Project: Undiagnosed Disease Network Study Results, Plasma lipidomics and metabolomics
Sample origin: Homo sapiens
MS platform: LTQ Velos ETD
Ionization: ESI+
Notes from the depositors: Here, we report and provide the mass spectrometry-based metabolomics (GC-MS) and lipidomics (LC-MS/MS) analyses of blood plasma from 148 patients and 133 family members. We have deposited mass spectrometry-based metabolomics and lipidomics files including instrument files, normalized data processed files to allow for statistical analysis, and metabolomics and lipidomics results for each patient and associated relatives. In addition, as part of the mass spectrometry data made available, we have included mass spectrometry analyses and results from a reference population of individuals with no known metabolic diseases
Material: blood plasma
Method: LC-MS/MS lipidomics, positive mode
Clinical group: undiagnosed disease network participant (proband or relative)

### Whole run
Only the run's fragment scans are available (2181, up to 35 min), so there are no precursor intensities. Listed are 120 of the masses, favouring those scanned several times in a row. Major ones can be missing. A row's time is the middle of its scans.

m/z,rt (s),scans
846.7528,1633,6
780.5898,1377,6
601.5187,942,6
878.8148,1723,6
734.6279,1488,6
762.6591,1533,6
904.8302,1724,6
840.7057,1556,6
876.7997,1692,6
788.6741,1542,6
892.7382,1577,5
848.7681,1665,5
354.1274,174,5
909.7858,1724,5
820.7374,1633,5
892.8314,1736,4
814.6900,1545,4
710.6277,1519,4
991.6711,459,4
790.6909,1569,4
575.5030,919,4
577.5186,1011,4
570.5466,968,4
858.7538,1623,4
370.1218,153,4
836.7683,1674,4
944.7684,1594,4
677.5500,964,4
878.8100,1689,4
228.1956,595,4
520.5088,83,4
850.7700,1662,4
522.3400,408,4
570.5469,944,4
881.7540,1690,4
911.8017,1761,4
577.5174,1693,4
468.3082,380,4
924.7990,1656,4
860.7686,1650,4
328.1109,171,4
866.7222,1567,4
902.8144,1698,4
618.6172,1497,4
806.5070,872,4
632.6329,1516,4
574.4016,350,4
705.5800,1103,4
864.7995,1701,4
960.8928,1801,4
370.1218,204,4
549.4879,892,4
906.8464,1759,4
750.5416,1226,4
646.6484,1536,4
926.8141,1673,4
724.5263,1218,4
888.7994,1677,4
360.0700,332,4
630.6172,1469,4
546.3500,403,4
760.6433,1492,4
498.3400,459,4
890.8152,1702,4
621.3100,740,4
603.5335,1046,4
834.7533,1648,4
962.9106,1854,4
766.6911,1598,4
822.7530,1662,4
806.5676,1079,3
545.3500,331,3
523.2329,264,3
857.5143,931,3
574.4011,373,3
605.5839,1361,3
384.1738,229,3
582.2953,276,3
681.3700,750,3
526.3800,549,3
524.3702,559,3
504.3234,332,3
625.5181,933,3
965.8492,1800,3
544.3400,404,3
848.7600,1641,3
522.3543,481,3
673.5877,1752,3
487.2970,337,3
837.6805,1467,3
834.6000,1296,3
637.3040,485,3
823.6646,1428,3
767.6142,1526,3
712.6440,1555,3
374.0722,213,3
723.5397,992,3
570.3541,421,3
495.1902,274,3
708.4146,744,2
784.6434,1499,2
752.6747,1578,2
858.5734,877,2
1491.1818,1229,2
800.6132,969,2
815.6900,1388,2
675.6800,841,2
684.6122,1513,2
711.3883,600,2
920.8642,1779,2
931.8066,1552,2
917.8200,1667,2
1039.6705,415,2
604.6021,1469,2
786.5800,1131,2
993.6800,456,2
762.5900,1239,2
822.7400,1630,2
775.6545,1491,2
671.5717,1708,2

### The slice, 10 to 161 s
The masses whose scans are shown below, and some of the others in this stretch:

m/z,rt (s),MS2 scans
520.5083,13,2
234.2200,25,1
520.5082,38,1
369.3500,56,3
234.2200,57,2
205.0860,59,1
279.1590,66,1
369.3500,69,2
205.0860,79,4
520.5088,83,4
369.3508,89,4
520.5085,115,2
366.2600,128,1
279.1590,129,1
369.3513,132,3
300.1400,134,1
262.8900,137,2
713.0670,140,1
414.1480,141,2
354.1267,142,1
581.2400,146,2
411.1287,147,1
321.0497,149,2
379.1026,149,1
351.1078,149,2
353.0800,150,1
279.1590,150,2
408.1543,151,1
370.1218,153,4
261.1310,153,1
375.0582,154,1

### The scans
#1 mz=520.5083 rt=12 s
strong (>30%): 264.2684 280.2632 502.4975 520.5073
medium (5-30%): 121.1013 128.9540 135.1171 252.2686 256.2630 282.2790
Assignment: Level 3: Cer 18:1;O2/16:0 | C34H67NO3 | [M+H-H2O]+.
Assigned peaks: 121.1013 C9H13+; 135.1171 C10H15+; 252.2686 C17H34N+; 256.2630 C16H34NO+; 264.2684 C18H34N+; 280.2632 C18H34NO+; 282.2790 C18H36NO+; 502.4975 C34H64NO+ (H2O lost); 520.5073 C34H66NO2+ precursor

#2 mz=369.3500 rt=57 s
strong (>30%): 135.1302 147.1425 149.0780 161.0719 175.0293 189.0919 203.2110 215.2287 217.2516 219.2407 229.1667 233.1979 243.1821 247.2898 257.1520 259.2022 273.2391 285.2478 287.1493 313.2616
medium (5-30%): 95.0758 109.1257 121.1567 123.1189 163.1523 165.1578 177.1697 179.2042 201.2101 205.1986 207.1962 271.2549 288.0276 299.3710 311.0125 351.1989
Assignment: Composition C27H45+; not identified further. This scan alone may not settle the call. Some main peaks are unassigned, so the spectrum may be mixed.

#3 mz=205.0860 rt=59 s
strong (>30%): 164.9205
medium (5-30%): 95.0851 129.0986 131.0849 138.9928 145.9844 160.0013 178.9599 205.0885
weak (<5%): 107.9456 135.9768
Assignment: Reads as inorganic or metal-containing ion. This scan alone may not settle the call.

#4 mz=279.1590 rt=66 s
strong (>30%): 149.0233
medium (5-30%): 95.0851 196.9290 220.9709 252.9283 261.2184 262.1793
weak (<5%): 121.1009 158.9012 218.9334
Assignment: Ion C16H23O4+, likely [M+H]+ of C16H22O4; structure open.
Assigned peaks: 95.0851 C7H11+; 121.1009 C9H13+; 149.0233 C8H5O3+

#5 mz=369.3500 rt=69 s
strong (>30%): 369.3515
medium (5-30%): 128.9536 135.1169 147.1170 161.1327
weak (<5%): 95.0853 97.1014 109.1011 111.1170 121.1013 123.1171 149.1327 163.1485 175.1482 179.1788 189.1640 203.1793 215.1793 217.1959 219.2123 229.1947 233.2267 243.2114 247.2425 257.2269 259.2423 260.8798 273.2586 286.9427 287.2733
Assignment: Tentatively Cholesterol, CC(C)CCCC(C)C1CCC2C3CC=C4CC(O)CCC4(C)C3CCC12C (C27H46O, [M+H-H2O]+). Class: Steroids and steroid derivatives.
Chance of each structure for C27H46O [M+H-H2O]+: Cholesterol, CC(C)CCCC(C)C1CCC2C3CC=C4CC(O)CCC4(C)C3CCC12C 0.59; none of these 0.41
Assigned peaks: 95.0853 C7H11+; 97.1014 C7H13+; 109.1011 C8H13+; 111.1170 C8H15+; 121.1013 C9H13+; 123.1171 C9H15+; 135.1169 C10H15+; 147.1170 C11H15+; 149.1327 C11H17+; 161.1327 C12H17+; 163.1485 C12H19+; 175.1482 C13H19+; 179.1788 C13H23+; 189.1640 C14H21+; 203.1793 C15H23+; 215.1793 C16H23+; 217.1959 C16H25+; 229.1947 C17H25+; 233.2267 C17H29+; 243.2114 C18H27+; 247.2425 C18H31+; 257.2269 C19H29+; 259.2423 C19H31+; 273.2586 C20H33+ (C7H12 lost); 287.2733 C21H35+ (C6H10 lost); 369.3515 C27H45+ precursor

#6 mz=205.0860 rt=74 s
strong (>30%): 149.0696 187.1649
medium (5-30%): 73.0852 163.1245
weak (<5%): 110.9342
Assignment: Tentative composition C12H13O3+. This scan alone may not settle the call. Some main peaks are unassigned, so the spectrum may be mixed.

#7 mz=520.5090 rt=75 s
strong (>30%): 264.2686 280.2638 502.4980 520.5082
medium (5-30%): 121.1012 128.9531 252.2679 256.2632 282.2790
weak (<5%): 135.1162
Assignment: Fragments are those of a ceramide. Mass fits Cer 18:1;O2/16:0, C34H67NO3, as [M+H-H2O]+.
Assigned peaks: 121.1012 C9H13+; 135.1162 C10H15+; 252.2679 C17H34N+; 256.2632 C16H34NO+; 264.2686 C18H34N+; 280.2638 C18H34NO+; 282.2790 C18H36NO+; 502.4980 C34H64NO+ (H2O lost); 520.5082 C34H66NO2+ precursor

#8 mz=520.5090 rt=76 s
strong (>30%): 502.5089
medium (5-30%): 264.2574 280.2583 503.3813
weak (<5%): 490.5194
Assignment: Composition C34H66NO2+; not identified further. This scan alone may not settle the call. Some main peaks are unassigned, so the spectrum may be mixed.

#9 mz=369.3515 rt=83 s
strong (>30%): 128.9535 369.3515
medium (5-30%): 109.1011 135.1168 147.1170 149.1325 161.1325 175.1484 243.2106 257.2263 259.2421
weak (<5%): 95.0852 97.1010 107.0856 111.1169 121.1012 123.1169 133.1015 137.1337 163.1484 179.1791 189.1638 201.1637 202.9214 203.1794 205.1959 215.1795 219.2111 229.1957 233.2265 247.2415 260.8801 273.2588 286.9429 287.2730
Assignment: Tentatively Cholesterol, CC(C)CCCC(C)C1CCC2C3CC=C4CC(O)CCC4(C)C3CCC12C (C27H46O, [M+H-H2O]+). Class: Steroids and steroid derivatives.
Chance of each structure for C27H46O [M+H-H2O]+: Cholesterol, CC(C)CCCC(C)C1CCC2C3CC=C4CC(O)CCC4(C)C3CCC12C 0.59; none of these 0.41
Assigned peaks: 95.0852 C7H11+; 97.1010 C7H13+; 107.0856 C8H11+; 109.1011 C8H13+; 111.1169 C8H15+; 121.1012 C9H13+; 123.1169 C9H15+; 133.1015 C10H13+; 135.1168 C10H15+; 147.1170 C11H15+; 149.1325 C11H17+; 161.1325 C12H17+; 163.1484 C12H19+; 175.1484 C13H19+; 179.1791 C13H23+; 189.1638 C14H21+; 201.1637 C15H21+; 203.1794 C15H23+; 205.1959 C15H25+; 215.1795 C16H23+; 219.2111 C16H27+; 229.1957 C17H25+; 233.2265 C17H29+; 243.2106 C18H27+; 247.2415 C18H31+; 257.2263 C19H29+; 259.2421 C19H31+; 273.2588 C20H33+ (C7H12 lost); 287.2730 C21H35+ (C6H10 lost); 369.3515 C27H45+ precursor

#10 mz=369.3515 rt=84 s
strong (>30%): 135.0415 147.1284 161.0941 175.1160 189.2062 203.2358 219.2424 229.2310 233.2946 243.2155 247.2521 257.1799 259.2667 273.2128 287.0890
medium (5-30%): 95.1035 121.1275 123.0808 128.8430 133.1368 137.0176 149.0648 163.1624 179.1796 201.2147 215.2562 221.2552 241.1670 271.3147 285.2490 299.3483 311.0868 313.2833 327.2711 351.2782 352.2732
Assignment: Composition C27H45+; not identified further. This scan alone may not settle the call. Some main peaks are unassigned, so the spectrum may be mixed.

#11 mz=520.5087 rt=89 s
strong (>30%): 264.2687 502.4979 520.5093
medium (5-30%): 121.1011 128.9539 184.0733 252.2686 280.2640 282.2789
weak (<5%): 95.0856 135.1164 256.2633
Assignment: Cer 18:1;O2/16:0, C34H67NO3, [M+H-H2O]+; ceramide by its class-specific fragments.
Assigned peaks: 95.0856 C7H11+; 121.1011 C9H13+; 135.1164 C10H15+; 252.2686 C17H34N+; 256.2633 C16H34NO+; 264.2687 C18H34N+; 280.2640 C18H34NO+; 282.2789 C18H36NO+; 502.4979 C34H64NO+ (H2O lost); 520.5093 C34H66NO2+ precursor

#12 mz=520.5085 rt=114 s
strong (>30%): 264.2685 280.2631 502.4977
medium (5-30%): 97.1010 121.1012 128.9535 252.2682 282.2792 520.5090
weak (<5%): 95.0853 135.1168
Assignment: Lipid: Cer 18:1;O2/16:0 (C34H67NO3, [M+H-H2O]+).
Assigned peaks: 95.0853 C7H11+; 97.1010 C7H13+; 121.1012 C9H13+; 135.1168 C10H15+; 252.2682 C17H34N+; 264.2685 C18H34N+; 280.2631 C18H34NO+; 282.2792 C18H36NO+; 502.4977 C34H64NO+ (H2O lost); 520.5090 C34H66NO2+ precursor

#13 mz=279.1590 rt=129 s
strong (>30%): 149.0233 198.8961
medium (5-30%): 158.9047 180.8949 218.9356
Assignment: Tentative composition C16H23O4+. Class: Benzene and substituted derivatives.
Assigned peaks: 149.0233 C8H5O3+

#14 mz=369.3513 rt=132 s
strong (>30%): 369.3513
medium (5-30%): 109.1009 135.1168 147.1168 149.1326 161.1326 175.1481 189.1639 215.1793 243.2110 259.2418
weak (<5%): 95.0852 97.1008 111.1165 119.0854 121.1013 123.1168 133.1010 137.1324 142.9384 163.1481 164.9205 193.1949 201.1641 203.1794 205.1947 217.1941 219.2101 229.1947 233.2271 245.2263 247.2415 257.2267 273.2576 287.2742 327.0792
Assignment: Composition C27H45+; not identified further.
Assigned peaks: 95.0852 C7H11+; 97.1008 C7H13+; 109.1009 C8H13+; 111.1165 C8H15+; 119.0854 C9H11+; 121.1013 C9H13+; 123.1168 C9H15+; 133.1010 C10H13+; 135.1168 C10H15+; 137.1324 C10H17+; 147.1168 C11H15+; 149.1326 C11H17+; 161.1326 C12H17+; 163.1481 C12H19+; 175.1481 C13H19+; 189.1639 C14H21+; 193.1949 C14H25+; 201.1641 C15H21+; 203.1794 C15H23+; 205.1947 C15H25+; 215.1793 C16H23+; 217.1941 C16H25+; 219.2101 C16H27+; 229.1947 C17H25+; 233.2271 C17H29+; 243.2110 C18H27+; 245.2263 C18H29+; 247.2415 C18H31+; 257.2267 C19H29+; 259.2418 C19H31+; 273.2576 C20H33+ (C7H12 lost); 287.2742 C21H35+ (C6H10 lost); 369.3513 C27H45+ precursor

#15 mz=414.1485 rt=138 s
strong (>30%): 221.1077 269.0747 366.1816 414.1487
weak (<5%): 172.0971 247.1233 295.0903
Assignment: Ion C21H24N3O4S+, likely [M+H]+ of C21H23N3O4S; structure open.
Chance of each structure for C21H23N3O4S [M+H]+: O=C(O)COCCN1CCN(C2=Nc3ccccc3S(=O)c3ccccc32)CC1 (in silico) 0.20; none of these 0.80
Assigned peaks: 172.0971 C8H14NO3+; 221.1077 C15H13N2+; 247.1233 C17H15N2+; 269.0747 C15H13N2OS+; 295.0903 C17H15N2OS+; 366.1816 C21H24N3O3+ (OS lost); 414.1487 C21H24N3O4S+ precursor

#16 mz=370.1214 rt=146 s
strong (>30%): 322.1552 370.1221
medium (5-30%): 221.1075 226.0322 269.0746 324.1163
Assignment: Ion C19H20N3O3S+, likely [M+H]+ of C19H19N3O3S; structure open. Class: Benzothiazepines.
Chance of each structure for C19H19N3O3S [M+H]+: O=C(O)CN1CCN(C2=Nc3ccccc3S(=O)c3ccccc32)CC1 (in silico) 0.22; none of these 0.78
Assigned peaks: 221.1075 C15H13N2+; 226.0322 C13H8NOS+; 269.0746 C15H13N2OS+; 322.1552 C19H20N3O2+ (OS lost); 324.1163 C18H18N3OS+ (CH2O2 lost); 370.1221 C19H20N3O3S+ precursor

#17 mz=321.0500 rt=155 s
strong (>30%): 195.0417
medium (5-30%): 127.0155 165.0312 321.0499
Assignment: Candidate ion formulas, none certain: C8H19O9P2+, score 0.64. If right, neutral C8H18O9P2, [M+H]+. Under C8H19O9P2+: fragments: 195.0417 C6H12O5P+, 165.0312 C5H10O4P+, 127.0155 C2H8O4P+.

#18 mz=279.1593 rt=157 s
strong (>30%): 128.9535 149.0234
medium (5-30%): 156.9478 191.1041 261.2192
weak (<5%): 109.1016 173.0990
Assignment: Ion C16H23O4+, likely [M+H]+ of C16H22O4; structure open. Class: Benzene and substituted derivatives. This scan alone may not settle the call.
Chance of each structure for C16H22O4 [M+H]+: Dibutyl phthalate, CCCCOC(=O)c1ccccc1C(=O)OCCCC 0.29; Diisobutyl phthalate, CC(C)COC(=O)c1ccccc1C(=O)OCC(C)C 0.09; MEHP, CCCCC(CC)COC(=O)c1ccccc1C(=O)O 0.06; Octyl hydrogen phthalate, CCCCCCCCOC(=O)c1ccccc1C(=O)O 0.04; none of these 0.52
Assigned peaks: 109.1016 C8H13+; 149.0234 C8H5O3+

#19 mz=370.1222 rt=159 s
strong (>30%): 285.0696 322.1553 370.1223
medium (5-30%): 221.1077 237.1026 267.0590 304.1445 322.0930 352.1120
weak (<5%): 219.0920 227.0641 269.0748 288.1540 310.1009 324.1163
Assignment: Losses from the precursor: H2O to 352.1120. Candidate ion formulas, none certain: C16H21FN3O4S+, score 0.71; C19H20N3O3S+, score 0.28. If right, neutral C16H20FN3O4S, [M+H]+. Under C16H21FN3O4S+: peaks explained: 352.1120 C16H19FN3O3S+, 324.1163 C15H19FN3O2S+, 322.1553 C16H21FN3O3+, 310.1009 C14H17FN3O2S+, 304.1445 C16H19FN3O2+.

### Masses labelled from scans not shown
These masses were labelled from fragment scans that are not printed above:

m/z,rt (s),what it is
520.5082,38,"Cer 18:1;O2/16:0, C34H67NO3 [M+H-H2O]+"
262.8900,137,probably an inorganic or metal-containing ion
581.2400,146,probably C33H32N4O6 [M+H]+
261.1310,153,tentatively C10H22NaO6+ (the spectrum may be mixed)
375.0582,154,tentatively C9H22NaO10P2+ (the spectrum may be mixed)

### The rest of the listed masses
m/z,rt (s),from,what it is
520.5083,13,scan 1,"Cer 18:1;O2/16:0, C34H67NO3 [M+H-H2O]+"
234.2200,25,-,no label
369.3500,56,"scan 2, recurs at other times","probably C27H45+ (the spectrum may be mixed) (perhaps background, or a peak's tail)"
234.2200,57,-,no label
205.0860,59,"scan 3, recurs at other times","probably an inorganic or metal-containing ion (perhaps background, or a peak's tail)"
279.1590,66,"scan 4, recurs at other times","probably C16H22O4 [M+H]+ (perhaps background, or a peak's tail)"
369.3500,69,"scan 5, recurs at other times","tentatively Cholesterol, C27H46O [M+H-H2O]+ (perhaps background, or a peak's tail)"
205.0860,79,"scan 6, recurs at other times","tentatively C12H13O3+ (the spectrum may be mixed) (perhaps background, or a peak's tail)"
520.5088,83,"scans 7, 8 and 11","Cer 18:1;O2/16:0, C34H67NO3 [M+H-H2O]+"
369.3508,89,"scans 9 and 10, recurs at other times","tentatively Cholesterol, C27H46O [M+H-H2O]+ (perhaps background, or a peak's tail)"
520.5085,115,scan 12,"Cer 18:1;O2/16:0, C34H67NO3 [M+H-H2O]+"
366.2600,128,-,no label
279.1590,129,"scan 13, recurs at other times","tentatively C16H23O4+ (perhaps background, or a peak's tail)"
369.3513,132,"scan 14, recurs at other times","C27H45+ (perhaps background, or a peak's tail)"
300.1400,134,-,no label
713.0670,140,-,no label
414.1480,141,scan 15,probably C21H23N3O4S [M+H]+
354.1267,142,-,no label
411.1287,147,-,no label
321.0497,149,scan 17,no label
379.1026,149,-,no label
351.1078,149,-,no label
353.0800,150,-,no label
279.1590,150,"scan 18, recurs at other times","probably C16H22O4 [M+H]+ (perhaps background, or a peak's tail)"
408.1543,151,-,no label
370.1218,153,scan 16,probably C19H19N3O3S [M+H]+